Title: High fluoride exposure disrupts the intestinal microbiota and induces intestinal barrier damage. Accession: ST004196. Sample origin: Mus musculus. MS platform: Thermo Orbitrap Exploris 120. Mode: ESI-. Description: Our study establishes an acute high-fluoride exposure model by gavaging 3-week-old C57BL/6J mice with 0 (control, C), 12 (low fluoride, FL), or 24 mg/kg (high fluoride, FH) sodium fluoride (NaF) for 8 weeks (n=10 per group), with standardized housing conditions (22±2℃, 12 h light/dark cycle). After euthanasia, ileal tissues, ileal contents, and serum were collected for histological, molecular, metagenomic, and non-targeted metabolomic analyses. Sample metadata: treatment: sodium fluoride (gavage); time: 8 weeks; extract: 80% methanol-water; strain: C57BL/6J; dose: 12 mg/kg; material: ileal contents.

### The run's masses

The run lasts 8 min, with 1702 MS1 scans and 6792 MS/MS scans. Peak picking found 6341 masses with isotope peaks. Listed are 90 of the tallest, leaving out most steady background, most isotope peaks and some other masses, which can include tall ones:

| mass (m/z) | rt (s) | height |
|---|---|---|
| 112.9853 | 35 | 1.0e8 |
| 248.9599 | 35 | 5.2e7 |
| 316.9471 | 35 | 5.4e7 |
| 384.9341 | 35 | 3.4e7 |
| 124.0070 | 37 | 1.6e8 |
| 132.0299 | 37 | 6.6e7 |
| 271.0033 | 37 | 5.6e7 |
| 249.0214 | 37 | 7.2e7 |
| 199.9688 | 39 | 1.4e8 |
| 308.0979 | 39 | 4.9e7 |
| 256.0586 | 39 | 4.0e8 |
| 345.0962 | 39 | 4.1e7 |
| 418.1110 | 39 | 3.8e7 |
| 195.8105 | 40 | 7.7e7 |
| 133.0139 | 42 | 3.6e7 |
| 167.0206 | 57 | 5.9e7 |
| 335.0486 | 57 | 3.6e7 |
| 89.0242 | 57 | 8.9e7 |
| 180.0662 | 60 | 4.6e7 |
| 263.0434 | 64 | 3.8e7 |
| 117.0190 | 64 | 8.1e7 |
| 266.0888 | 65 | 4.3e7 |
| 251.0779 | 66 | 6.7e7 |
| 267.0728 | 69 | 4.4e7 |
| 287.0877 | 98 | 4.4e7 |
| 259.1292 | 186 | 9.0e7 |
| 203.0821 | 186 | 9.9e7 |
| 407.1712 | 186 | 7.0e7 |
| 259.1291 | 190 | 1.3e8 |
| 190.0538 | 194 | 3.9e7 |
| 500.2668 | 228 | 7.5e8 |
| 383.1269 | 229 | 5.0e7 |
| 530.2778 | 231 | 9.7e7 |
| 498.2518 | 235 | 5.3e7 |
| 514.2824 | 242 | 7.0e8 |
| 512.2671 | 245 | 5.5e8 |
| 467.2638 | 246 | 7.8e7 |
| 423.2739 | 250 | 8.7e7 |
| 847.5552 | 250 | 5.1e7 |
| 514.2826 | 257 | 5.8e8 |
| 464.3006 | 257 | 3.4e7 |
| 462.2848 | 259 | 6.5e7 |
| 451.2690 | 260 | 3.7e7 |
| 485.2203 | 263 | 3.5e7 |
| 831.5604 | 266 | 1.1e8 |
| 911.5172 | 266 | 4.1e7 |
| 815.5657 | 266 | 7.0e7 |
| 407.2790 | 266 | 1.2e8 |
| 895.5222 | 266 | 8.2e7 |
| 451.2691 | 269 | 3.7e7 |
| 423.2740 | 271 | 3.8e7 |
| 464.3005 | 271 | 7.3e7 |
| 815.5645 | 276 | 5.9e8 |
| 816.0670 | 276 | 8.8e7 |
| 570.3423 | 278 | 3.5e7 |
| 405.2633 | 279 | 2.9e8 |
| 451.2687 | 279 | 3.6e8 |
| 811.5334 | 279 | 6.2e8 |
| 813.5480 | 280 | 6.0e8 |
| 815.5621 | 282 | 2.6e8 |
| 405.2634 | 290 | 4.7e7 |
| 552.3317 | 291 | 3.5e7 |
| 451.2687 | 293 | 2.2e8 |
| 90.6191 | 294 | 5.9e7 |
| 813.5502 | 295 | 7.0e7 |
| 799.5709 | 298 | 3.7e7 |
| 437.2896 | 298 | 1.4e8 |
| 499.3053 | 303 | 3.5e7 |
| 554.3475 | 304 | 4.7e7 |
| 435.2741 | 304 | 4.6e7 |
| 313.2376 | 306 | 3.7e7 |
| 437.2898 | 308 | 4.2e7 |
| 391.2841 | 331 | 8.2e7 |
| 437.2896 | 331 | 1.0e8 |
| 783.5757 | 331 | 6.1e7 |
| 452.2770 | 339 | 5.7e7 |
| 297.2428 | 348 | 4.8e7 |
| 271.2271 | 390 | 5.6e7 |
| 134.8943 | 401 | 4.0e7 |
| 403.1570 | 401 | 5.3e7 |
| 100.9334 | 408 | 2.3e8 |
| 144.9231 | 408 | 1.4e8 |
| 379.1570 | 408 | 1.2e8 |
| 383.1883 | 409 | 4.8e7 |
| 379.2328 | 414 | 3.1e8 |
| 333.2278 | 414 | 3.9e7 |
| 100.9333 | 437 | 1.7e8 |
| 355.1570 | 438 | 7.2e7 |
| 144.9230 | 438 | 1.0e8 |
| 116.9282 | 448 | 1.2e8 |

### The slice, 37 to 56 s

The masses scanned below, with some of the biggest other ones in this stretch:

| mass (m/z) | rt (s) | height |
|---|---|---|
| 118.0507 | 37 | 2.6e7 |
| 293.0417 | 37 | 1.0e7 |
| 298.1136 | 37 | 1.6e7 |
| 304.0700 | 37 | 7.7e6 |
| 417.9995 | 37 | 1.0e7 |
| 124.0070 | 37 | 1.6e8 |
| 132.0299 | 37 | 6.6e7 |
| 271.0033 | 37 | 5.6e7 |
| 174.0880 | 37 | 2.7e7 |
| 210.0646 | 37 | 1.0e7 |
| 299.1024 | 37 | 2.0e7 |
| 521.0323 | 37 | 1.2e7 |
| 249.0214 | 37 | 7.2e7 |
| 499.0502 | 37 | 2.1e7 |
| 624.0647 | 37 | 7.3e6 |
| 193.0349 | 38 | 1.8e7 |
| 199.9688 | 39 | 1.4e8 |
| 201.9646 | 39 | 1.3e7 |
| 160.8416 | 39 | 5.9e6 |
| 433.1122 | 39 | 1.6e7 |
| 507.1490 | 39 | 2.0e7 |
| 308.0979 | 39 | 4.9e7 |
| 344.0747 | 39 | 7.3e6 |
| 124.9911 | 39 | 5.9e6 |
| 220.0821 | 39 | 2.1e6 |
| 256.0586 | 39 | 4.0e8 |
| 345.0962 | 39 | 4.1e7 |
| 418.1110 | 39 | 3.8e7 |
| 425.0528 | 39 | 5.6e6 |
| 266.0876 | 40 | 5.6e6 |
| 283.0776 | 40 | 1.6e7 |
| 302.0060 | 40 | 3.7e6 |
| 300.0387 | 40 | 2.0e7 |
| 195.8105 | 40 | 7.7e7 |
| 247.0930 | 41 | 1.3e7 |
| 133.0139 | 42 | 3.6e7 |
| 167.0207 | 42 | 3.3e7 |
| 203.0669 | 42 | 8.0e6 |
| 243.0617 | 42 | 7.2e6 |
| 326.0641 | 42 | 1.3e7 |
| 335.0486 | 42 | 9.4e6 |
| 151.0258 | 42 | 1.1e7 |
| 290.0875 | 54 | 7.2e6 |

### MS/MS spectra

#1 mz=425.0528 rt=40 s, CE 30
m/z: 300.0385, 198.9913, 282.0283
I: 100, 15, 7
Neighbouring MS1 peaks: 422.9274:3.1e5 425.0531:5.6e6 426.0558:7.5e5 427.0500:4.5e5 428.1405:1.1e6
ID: Candidate ion formulas, none certain: C12H18N4O9PS-, score 0.71; C10H21N2O12S2-, score 0.09. The first would be C12H19N4O9PS as [M-H]-.

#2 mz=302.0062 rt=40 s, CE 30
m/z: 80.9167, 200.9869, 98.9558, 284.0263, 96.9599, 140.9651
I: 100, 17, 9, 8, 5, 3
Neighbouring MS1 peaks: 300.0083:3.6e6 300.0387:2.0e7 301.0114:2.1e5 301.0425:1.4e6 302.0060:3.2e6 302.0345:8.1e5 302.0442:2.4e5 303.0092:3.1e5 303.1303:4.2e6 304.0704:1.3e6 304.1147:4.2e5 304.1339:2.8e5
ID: Likely inorganic or metal-containing ion. Estimated probability 0.65.

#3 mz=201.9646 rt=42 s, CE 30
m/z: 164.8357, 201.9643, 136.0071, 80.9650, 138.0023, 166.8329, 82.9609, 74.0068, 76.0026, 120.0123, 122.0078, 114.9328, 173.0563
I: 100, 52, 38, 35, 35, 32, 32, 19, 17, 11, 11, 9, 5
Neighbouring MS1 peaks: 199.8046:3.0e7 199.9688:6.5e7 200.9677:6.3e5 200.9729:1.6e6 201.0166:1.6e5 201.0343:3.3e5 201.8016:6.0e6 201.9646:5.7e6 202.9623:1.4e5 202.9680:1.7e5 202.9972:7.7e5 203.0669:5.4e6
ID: Ion formula probably C3H5FNO4S2-. The spectrum may be mixed.

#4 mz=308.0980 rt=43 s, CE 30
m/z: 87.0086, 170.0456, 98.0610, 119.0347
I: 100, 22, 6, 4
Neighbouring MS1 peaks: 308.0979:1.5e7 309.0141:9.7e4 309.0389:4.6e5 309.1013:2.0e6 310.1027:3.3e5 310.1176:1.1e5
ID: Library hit: N-acetylneuraminate; C11H19NO9; [M-H]-; CC(O)=NC1C(O)CC(O)(C(=O)O)OC1C(O)C(O)CO. Ambiguous: Aceneuramic acid (CC(=O)NC(C(O)CC(=O)C(=O)O)C(O)C(O)C(O)CO) fits too.
Peak assignments:
  m/z 87.0086 C3H3O3-
  m/z 98.0610 C5H8NO-
  m/z 119.0347 C4H7O4-
  m/z 170.0456 C7H8NO4-

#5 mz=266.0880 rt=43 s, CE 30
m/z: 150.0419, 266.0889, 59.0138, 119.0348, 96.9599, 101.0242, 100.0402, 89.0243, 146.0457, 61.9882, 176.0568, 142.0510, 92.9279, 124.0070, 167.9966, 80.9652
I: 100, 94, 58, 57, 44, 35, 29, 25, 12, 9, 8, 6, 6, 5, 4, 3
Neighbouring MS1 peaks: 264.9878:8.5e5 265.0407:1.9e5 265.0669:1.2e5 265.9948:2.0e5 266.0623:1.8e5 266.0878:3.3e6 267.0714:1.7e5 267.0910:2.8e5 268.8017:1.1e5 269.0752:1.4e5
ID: The ion is C9H16NO8-. Estimated probability 0.95.
Peak assignments:
  m/z 59.0138 C2H3O2-
  m/z 89.0243 C3H5O3-
  m/z 100.0402 C4H6NO2-
  m/z 101.0242 C4H5O3-
  m/z 119.0348 C4H7O4-
  m/z 142.0510 C6H8NO3-
  m/z 146.0457 C5H8NO4-
  m/z 176.0568 C6H10NO5- (loss of C3H6O3)
  m/z 266.0889 C9H16NO8- (precursor)

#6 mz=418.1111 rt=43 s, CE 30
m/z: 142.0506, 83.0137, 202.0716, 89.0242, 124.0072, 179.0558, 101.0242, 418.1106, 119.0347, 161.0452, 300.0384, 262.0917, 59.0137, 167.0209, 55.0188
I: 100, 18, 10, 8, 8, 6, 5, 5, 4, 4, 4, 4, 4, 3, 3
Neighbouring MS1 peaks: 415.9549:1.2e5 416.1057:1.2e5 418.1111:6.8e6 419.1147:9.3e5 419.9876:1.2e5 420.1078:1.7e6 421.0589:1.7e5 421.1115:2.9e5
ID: Unknown.

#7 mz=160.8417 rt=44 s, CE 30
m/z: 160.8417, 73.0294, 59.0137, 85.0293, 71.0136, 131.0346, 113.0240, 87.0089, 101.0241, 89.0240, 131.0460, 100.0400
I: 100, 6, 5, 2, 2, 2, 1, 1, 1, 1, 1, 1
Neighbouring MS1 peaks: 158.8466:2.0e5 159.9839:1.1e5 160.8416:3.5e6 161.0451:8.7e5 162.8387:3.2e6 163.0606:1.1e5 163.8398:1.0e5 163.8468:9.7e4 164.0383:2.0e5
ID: Not annotated.

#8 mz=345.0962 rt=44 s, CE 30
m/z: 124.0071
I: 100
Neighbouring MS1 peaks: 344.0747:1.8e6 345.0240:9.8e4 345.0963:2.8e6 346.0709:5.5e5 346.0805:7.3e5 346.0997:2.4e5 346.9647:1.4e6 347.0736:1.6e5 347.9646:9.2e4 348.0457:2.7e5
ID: Candidate ion formulas, none certain: C12H18N4O6P-, score 0.40.

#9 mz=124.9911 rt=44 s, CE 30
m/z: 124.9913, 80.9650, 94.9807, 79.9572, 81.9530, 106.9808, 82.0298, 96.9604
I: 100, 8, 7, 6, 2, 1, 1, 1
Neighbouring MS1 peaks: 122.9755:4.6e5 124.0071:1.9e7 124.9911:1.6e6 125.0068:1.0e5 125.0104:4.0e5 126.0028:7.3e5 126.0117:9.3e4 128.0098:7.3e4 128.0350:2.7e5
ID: [M-H]- of C2H6O4S; a weak lead is Isethionic acid, O=S(=O)(O)CCO or something close to it. Estimated probability 0.54.
Peak assignments:
  m/z 80.9650 HO3S- (loss of C2H4O)
  m/z 94.9807 CH3O3S- (loss of CH2O)
  m/z 96.9604 HO4S- (loss of C2H4)
  m/z 106.9808 C2H3O3S- (loss of H2O)
  m/z 124.9913 C2H5O4S- (precursor)
Candidates for C2H6O4S [M-H]-, with the chance of each:
  Isethionic acid, O=S(=O)(O)CCO, p=46%
  none of these, p=54%

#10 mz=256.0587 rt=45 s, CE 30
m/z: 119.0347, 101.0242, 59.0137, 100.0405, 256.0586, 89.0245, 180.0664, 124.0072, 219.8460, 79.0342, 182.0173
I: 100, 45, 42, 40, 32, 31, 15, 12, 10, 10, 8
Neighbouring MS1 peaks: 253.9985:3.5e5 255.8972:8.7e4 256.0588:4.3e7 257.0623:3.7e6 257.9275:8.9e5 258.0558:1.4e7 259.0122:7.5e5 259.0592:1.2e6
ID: Appears at about the same time as scan 5, and together they fit one molecule, C8H15NO6, as [M+HCOO]- there and [M+Cl]- here. [M+Cl]-, C8H15NO6, CC(O)=NC1C(O)OC(CO)C(O)C1O, N-acetylglucosamine [level 2] Ambiguous: N-Acetyl-D-Mannosamine (CC(=O)NC(C=O)C(O)C(O)C(O)CO) fits too.
Peak assignments:
  m/z 59.0137 C2H3O2-
  m/z 89.0245 C3H5O3-
  m/z 100.0405 C4H6NO2-
  m/z 101.0242 C4H5O3-
  m/z 119.0347 C4H7O4-
  m/z 256.0586 C8H15ClNO6- (precursor)

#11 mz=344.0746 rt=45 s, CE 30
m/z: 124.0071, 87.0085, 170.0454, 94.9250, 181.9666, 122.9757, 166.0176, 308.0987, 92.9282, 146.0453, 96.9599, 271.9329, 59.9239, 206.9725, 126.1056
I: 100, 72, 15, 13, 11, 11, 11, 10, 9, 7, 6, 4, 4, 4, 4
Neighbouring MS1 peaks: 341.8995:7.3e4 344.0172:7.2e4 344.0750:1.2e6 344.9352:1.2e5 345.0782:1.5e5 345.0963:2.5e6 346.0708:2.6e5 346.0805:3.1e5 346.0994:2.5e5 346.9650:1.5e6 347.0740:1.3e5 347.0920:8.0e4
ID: Elutes with scan 4, and the two masses fit one molecule, C11H19NO9, as [M-H]- there and [M+Cl]- here. So this ion is probably C11H19ClNO9-.

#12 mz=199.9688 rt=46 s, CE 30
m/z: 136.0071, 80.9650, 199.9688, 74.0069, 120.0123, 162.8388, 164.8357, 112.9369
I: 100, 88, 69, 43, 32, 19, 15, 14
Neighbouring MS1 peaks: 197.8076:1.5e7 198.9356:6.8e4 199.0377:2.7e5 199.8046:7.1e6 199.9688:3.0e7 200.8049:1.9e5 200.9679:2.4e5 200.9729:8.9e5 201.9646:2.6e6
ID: [M-H]- of Cysteine-S-sulfate (C3H7NO5S2); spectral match. S(=O)(=O)(O)SCC(N)C(=O)O.
Peak assignments:
  m/z 74.0069 C2H4NS-
  m/z 80.9650 HO3S-
  m/z 112.9369 HO3S2- (loss of C3H5NO2)
  m/z 120.0123 C3H6NO2S- (loss of SO3)
  m/z 136.0071 C3H6NO3S- (loss of O2S)
  m/z 199.9688 C3H6NO5S2- (precursor)

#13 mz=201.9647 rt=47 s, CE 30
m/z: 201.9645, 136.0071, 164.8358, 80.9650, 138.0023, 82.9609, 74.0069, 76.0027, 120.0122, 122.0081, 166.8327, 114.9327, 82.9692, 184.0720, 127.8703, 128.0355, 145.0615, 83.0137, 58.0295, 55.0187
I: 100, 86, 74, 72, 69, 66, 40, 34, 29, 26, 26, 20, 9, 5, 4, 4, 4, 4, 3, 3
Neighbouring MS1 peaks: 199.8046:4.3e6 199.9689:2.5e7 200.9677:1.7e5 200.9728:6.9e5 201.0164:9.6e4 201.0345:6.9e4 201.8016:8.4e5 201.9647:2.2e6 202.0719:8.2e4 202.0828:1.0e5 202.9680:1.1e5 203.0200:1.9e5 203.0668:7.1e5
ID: Ion formula probably C3H5FNO4S2-. Estimated probability 0.89.
Peak assignments:
  m/z 58.0295 C2H4NO-
  m/z 74.0069 C2H4NS-
  m/z 80.9650 HO3S-
  m/z 82.9609 FO2S-
  m/z 114.9327 FO2S2- (loss of C3H5NO2)
  m/z 122.0081 C3H5FNOS- (loss of SO3)
  m/z 138.0023 C3H5FNO2S- (loss of O2S)
  m/z 201.9645 C3H5FNO4S2- (precursor)

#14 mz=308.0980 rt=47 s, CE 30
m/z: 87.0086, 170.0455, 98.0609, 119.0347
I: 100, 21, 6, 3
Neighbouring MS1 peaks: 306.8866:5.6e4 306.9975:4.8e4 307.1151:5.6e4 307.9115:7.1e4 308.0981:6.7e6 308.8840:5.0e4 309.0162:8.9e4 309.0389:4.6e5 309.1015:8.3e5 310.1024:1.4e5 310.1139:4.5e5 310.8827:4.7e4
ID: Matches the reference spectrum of N-acetylneuraminate. Formula C11H19NO9, ion [M-H]-, structure CC(O)=NC1C(O)CC(O)(C(=O)O)OC1C(O)C(O)CO. The isomer Aceneuramic acid (CC(=O)NC(C(O)CC(=O)C(=O)O)C(O)C(O)C(O)CO) fits about as well.
Peak assignments:
  m/z 87.0086 C3H3O3-
  m/z 98.0609 C5H8NO-
  m/z 119.0347 C4H7O4-
  m/z 170.0455 C7H8NO4-

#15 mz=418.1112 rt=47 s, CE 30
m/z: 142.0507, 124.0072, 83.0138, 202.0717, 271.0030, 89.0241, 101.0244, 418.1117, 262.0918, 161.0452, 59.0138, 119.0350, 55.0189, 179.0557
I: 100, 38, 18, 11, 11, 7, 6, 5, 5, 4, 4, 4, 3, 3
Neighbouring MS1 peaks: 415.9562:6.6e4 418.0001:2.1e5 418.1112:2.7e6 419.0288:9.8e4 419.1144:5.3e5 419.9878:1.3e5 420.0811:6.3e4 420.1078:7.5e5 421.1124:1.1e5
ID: No annotation.

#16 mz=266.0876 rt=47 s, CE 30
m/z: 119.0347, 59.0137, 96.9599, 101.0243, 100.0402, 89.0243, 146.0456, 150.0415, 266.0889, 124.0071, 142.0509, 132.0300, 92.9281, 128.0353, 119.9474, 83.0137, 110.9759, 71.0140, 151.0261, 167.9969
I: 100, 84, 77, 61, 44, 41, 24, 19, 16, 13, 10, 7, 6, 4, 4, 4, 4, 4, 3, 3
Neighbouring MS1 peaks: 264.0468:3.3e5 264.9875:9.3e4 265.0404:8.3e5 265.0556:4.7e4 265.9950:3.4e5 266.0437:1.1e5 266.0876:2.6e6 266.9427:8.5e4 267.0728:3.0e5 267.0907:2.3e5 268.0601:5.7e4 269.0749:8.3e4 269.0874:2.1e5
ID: Elutes with scan 10, and together they fit one molecule, C8H15NO6, as [M+Cl]- there and [M+HCOO]- here. So this ion is probably C9H16NO8-.
Peak assignments:
  m/z 59.0137 C2H3O2-
  m/z 89.0243 C3H5O3-
  m/z 100.0402 C4H6NO2-
  m/z 101.0243 C4H5O3-
  m/z 119.0347 C4H7O4-
  m/z 128.0353 C5H6NO3-
  m/z 132.0300 C4H6NO4-
  m/z 142.0509 C6H8NO3-
  m/z 146.0456 C5H8NO4-
  m/z 266.0889 C9H16NO8- (precursor)

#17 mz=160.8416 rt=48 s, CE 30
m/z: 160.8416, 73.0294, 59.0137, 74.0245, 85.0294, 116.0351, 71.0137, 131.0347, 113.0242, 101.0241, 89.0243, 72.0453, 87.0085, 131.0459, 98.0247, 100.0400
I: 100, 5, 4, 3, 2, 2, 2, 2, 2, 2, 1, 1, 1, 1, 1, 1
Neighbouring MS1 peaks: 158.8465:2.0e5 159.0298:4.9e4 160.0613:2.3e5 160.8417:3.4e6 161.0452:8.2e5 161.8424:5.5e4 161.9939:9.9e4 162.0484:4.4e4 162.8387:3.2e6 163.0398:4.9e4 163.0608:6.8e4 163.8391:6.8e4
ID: Not annotated.

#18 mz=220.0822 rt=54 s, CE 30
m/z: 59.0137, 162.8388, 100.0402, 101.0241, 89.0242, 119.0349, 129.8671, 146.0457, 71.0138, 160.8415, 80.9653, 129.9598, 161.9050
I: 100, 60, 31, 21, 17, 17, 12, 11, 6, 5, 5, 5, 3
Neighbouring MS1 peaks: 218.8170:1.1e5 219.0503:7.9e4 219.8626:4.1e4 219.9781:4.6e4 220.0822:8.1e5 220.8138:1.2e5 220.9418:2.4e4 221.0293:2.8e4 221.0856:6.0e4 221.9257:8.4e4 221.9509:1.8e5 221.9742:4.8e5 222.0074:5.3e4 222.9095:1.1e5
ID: Comes out with scan 10, and the two masses fit one molecule, C8H15NO6, as [M+Cl]- there and [M-H]- here. The ion is then C8H14NO6-.
Peak assignments:
  m/z 59.0137 C2H3O2-
  m/z 71.0138 C3H3O2-
  m/z 89.0242 C3H5O3-
  m/z 100.0402 C4H6NO2-
  m/z 101.0241 C4H5O3-
  m/z 119.0349 C4H7O4-
  m/z 146.0457 C5H8NO4- (loss of C3H6O2)

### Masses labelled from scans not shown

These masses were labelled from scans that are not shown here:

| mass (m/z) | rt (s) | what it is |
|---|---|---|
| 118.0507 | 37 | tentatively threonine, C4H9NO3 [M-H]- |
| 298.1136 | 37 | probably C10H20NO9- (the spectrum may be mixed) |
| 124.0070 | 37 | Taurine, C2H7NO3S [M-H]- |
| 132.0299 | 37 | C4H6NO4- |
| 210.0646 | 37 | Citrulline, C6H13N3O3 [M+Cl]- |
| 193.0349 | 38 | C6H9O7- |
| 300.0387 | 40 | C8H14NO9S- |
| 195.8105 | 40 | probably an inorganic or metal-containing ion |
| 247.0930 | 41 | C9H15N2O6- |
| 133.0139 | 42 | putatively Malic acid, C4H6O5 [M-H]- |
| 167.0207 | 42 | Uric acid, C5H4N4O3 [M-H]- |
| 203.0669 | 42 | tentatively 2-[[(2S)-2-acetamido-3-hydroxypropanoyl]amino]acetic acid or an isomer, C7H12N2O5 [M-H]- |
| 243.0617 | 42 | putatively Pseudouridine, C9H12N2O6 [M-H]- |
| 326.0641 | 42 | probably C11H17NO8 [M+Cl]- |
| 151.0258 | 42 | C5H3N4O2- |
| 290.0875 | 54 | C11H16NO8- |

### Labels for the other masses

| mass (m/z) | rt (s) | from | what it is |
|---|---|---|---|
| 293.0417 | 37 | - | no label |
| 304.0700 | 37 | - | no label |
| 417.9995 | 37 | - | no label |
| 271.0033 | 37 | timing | probably [2M+Na-2H]- of the molecule that gives 124.0070 (Taurine) |
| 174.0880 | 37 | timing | probably [M-H]- of the molecule that gives 210.0646 (Citrulline) |
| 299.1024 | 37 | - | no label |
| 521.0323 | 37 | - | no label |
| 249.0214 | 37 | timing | probably [2M-H]- of the molecule that gives 124.0070 (Taurine) |
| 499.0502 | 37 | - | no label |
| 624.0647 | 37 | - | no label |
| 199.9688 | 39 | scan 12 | putatively Cysteine-S-sulfate, C3H7NO5S2 [M-H]- |
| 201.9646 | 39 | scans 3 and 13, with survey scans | probably an isotope peak of 199.9688, and not the ion that its scan alone suggests |
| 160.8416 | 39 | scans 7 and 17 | no label |
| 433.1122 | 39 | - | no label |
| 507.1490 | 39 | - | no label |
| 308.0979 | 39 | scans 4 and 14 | putatively N-acetylneuraminate or an isomer, C11H19NO9 [M-H]- |
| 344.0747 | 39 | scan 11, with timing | probably [M+Cl]- of the molecule that gives 308.0979 (putatively N-acetylneuraminate or an isomer) |
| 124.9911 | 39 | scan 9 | tentatively Isethionic acid or an isomer, C2H6O4S [M-H]- |
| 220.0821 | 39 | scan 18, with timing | probably [M-H]- of the molecule that gives 256.0586 (putatively N-acetylglucosamine or an isomer) |
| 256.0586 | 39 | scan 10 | putatively N-acetylglucosamine or an isomer, C8H15NO6 [M+Cl]- |
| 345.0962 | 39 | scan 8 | no label |
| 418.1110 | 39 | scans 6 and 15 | no label |
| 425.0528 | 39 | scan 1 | no label |
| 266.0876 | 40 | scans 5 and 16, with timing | probably [M+HCOO]- of the molecule that gives 256.0586 (putatively N-acetylglucosamine or an isomer) |
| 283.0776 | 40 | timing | probably [M+NO3]- of the molecule that gives 256.0586 (putatively N-acetylglucosamine or an isomer) |
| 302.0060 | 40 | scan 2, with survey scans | probably an isotope peak of 300.0083 |
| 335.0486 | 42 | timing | probably [2M-H]- of the molecule that gives 167.0207 (Uric acid) |

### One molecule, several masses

- At 37 s, 3 masses probably come from one molecule, Taurine (C2H7NO3S): 124.0070 [M-H]-, 249.0214 [2M-H]- and 271.0033 [2M+Na-2H]-.
- At 37 s, 2 masses probably come from one molecule, Citrulline (C6H13N3O3): 210.0646 [M+Cl]- and 174.0880 [M-H]-.
- At 39 s, 2 masses probably come from one molecule, putatively N-acetylneuraminate or an isomer (C11H19NO9): 308.0979 [M-H]- and 344.0747 [M+Cl]-.
- At 39 s, 4 masses probably come from one molecule, putatively N-acetylglucosamine or an isomer (C8H15NO6): 256.0586 [M+Cl]-, 220.0821 [M-H]-, 266.0876 [M+HCOO]- and 283.0776 [M+NO3]-.
- At 42 s, 2 masses probably come from one molecule, Uric acid (C5H4N4O3): 167.0207 [M-H]- and 335.0486 [2M-H]-.